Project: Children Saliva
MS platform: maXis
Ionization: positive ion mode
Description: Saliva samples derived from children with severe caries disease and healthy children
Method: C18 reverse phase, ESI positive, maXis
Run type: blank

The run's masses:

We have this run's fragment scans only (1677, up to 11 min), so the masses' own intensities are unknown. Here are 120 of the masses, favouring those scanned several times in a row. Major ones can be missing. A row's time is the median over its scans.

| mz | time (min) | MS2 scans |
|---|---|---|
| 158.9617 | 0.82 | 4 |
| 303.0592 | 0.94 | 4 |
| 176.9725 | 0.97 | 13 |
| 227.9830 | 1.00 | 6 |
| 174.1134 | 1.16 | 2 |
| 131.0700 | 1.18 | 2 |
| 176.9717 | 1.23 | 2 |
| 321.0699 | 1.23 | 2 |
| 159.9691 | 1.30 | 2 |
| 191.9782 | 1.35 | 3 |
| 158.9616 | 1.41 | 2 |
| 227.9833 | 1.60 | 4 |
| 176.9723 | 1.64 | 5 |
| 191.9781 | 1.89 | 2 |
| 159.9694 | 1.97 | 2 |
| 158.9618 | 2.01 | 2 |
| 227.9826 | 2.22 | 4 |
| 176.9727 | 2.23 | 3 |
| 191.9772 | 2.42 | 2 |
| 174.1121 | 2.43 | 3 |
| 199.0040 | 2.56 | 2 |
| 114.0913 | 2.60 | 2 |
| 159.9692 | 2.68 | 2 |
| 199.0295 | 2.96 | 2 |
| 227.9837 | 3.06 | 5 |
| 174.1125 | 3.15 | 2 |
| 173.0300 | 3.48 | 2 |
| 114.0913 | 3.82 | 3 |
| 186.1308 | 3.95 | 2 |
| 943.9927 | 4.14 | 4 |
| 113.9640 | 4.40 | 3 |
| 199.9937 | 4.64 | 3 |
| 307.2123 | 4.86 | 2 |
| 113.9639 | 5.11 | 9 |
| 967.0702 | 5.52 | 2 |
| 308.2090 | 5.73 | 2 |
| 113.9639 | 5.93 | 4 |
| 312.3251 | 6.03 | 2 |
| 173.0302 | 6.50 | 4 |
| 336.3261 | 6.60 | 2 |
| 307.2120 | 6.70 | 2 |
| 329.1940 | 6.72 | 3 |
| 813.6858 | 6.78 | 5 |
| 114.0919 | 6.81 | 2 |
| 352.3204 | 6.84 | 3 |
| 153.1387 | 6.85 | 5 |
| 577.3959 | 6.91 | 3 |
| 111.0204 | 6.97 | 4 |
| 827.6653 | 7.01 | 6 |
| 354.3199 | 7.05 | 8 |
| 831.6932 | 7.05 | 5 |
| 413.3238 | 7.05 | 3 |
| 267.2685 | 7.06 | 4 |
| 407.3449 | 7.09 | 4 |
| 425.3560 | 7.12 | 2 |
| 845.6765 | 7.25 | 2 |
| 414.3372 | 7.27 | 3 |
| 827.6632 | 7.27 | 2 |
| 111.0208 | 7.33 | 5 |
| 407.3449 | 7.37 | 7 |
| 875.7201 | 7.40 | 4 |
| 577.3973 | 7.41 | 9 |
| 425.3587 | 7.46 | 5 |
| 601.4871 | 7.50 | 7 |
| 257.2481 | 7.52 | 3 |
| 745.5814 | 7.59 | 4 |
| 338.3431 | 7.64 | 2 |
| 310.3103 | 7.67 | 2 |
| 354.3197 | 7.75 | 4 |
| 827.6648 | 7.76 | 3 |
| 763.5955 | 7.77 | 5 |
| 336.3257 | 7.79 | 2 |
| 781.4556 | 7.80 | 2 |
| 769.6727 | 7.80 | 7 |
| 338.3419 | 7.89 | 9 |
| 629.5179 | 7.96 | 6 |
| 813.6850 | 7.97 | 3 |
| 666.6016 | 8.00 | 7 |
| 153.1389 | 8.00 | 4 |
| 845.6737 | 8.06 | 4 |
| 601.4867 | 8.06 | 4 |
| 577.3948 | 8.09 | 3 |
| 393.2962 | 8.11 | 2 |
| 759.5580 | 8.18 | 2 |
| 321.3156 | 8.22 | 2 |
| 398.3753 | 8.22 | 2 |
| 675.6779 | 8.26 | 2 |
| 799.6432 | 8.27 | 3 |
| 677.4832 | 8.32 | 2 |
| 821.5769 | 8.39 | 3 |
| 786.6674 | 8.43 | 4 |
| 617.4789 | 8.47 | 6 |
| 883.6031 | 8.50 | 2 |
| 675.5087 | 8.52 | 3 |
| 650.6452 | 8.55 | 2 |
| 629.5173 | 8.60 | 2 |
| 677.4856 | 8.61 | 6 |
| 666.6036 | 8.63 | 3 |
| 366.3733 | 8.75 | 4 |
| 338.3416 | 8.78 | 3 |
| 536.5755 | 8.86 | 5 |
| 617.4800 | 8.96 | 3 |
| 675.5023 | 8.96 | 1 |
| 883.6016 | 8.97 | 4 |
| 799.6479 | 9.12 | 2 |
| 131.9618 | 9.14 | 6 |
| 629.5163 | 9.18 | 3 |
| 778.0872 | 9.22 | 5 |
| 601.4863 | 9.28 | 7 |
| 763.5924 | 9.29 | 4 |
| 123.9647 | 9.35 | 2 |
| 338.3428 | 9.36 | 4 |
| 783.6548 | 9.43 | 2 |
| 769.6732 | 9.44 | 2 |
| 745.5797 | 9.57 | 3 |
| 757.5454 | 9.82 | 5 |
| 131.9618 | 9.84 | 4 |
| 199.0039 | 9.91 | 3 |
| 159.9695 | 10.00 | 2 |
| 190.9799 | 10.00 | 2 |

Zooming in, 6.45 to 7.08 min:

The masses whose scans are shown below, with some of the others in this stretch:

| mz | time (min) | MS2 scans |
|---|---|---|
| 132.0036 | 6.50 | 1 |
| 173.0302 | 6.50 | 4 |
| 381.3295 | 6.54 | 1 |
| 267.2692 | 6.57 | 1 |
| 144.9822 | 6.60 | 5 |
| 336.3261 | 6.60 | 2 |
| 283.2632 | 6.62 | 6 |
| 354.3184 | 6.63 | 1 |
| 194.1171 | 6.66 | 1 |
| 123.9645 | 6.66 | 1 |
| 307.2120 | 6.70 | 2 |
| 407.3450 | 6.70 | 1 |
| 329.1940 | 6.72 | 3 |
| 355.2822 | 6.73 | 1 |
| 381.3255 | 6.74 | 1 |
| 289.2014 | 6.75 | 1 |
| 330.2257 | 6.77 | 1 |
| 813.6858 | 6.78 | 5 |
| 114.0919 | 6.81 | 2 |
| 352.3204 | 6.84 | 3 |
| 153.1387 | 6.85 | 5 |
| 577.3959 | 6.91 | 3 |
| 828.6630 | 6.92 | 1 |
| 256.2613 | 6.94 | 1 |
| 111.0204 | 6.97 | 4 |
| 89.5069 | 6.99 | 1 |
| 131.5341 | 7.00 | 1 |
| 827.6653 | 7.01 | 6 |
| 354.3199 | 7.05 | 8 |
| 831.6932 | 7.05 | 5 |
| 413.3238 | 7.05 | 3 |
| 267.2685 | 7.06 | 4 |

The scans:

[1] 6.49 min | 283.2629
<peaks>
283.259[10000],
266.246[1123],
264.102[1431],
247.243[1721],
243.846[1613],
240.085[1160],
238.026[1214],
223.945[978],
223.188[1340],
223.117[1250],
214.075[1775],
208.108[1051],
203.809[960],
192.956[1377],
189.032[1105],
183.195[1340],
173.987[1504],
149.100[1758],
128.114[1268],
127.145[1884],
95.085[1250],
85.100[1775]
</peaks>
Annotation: Not annotated.

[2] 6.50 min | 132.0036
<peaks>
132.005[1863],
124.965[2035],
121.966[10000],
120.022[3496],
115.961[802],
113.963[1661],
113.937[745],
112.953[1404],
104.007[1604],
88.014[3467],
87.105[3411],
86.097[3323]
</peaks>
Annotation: Losses from the precursor: CO2 to 88.014.

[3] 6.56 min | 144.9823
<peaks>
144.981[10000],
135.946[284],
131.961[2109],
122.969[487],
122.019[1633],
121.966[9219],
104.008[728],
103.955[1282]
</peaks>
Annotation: Reads as iron adduct ion (FeC3H7NO2+). (p = 0.96)

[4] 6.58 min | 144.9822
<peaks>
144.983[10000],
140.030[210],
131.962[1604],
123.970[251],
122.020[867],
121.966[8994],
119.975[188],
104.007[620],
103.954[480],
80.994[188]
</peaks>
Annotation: Reads as iron adduct ion (FeC3H7NO2+). This scan alone may not settle the call. (p = 0.94)

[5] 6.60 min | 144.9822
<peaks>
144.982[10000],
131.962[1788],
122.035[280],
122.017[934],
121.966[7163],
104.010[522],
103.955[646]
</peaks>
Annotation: Likely inorganic or metal-containing ion. (p = 0.80)

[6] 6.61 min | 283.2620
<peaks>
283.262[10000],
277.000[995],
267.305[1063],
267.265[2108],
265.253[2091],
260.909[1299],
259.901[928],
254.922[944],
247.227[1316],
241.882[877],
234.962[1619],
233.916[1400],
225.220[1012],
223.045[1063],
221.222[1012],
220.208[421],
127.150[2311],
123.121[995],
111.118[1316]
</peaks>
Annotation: Best ion formula, uncertain: C18H35O2+. This scan alone may not settle the call.

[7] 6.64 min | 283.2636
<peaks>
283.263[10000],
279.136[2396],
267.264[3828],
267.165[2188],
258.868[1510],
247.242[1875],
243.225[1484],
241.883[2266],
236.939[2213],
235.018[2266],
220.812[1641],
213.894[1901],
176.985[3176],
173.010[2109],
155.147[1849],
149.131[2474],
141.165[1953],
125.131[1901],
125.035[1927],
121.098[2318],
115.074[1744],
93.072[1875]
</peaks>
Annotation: The ion is C18H35O2+. Some main peaks are unassigned, so the spectrum may be mixed.

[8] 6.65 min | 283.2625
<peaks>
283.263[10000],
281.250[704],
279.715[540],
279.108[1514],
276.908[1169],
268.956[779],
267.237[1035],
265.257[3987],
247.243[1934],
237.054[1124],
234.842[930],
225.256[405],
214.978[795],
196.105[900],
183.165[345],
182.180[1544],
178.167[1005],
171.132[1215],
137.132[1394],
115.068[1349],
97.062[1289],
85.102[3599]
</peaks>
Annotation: Likely formula C18H34O2 ([M+H]+, ion C18H35O2+).

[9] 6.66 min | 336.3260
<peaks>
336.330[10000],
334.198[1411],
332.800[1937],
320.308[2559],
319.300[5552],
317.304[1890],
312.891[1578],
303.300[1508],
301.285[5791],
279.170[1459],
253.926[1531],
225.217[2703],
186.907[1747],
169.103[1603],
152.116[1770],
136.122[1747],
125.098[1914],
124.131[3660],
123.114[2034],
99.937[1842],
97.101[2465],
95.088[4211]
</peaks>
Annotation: Losses from the precursor: NH3 to 319.300.

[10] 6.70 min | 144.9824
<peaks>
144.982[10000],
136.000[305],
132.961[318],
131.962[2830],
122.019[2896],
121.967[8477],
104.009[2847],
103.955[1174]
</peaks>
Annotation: Reads as iron adduct ion (FeC3H7NO2+). This scan alone may not settle the call. (p = 0.94)

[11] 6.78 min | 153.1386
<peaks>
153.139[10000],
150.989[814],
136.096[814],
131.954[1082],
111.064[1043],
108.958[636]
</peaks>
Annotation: Best ion formula, uncertain: C9H17N2+.

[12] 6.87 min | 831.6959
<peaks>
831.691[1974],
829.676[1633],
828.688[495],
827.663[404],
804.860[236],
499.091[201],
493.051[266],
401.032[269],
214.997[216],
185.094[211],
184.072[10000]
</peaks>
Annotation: Likely formula C47H95N2O7P ([M+H]+, ion C47H96N2O7P+). (p = 0.81).
Peaks:
184.072 = C5H15NO4P+
831.691 = precursor

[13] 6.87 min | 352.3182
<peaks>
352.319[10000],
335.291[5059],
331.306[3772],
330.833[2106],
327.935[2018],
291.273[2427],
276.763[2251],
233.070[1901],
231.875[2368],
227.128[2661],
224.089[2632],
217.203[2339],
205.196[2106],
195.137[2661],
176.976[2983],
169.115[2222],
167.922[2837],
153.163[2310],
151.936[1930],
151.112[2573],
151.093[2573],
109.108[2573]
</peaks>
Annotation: Losses from the precursor: NH3 to 335.291.

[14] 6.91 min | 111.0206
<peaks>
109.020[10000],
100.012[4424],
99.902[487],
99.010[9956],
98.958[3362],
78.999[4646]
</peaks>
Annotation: Best ion formula, uncertain: C2H8O3P+. This scan alone may not settle the call. Some main peaks are unassigned, so the spectrum may be mixed.

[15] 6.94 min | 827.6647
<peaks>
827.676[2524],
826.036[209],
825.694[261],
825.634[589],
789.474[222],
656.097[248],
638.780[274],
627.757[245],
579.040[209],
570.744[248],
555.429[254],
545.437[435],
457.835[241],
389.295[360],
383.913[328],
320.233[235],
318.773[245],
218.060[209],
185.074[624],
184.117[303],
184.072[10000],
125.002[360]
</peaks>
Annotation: Best ion formula, uncertain: C47H92N2O7P+.

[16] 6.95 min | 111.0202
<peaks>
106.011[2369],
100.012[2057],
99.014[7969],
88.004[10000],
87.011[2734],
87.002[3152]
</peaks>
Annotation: Best ion formula, uncertain: C2H8O3P+. This scan alone may not settle the call. Some main peaks are unassigned, so the spectrum may be mixed.

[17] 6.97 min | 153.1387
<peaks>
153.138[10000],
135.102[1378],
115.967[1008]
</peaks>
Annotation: Best ion formula, uncertain: C9H17N2+.

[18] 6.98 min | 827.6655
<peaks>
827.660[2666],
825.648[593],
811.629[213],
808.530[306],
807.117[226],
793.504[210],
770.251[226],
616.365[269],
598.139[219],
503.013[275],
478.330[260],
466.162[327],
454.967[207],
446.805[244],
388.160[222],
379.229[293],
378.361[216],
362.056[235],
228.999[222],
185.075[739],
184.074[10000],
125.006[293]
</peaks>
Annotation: Best ion formula, uncertain: C47H92N2O7P+.

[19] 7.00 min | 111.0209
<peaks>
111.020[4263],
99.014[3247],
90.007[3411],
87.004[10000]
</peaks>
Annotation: Best ion formula, uncertain: C2H8O3P+. This scan alone may not settle the call. Some main peaks are unassigned, so the spectrum may be mixed.

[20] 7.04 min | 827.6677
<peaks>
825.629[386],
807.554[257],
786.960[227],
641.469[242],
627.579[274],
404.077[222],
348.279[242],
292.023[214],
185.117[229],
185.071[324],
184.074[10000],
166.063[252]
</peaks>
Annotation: Best ion formula, uncertain: C47H92N2O7P+.
Peaks:
184.074 = C5H15NO4P+

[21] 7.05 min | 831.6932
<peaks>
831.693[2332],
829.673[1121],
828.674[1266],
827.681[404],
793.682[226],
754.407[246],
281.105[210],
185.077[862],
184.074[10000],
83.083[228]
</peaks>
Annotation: Best ion formula, uncertain: C47H96N2O7P+. (p = 0.61).
Peaks:
184.074 = C5H15NO4P+
831.693 = precursor

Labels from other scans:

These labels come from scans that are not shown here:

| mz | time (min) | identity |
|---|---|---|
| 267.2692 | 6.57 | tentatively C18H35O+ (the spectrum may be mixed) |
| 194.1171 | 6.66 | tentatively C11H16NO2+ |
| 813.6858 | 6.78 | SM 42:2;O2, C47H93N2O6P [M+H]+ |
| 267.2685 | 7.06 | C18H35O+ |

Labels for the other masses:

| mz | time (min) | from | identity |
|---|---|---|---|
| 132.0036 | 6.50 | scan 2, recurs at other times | unassigned (perhaps background, or a peak's tail) |
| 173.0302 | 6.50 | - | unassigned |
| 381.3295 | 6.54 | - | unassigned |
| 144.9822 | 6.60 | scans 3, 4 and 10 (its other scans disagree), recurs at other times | probably an iron adduct ion (perhaps background, or a peak's tail) |
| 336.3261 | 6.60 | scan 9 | unassigned |
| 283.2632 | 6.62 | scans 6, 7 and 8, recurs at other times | probably C18H34O2 [M+H]+ (perhaps background, or a peak's tail) |
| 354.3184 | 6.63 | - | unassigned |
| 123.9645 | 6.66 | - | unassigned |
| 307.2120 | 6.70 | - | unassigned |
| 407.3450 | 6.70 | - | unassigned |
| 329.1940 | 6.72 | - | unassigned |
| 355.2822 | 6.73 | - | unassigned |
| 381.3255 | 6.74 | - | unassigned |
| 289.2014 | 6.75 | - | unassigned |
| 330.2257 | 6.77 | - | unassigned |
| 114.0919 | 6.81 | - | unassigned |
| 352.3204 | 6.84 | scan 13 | unassigned |
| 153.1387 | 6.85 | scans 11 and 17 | tentatively C9H17N2+ |
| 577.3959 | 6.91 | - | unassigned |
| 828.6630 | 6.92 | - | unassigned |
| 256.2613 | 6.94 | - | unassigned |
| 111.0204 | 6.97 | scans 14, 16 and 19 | tentatively C2H8O3P+ (the spectrum may be mixed) |
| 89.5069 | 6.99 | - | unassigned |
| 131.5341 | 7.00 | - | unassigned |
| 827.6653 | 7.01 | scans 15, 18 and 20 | tentatively C47H92N2O7P+ |
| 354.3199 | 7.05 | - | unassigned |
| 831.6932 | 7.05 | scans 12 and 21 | probably C47H95N2O7P [M+H]+ |
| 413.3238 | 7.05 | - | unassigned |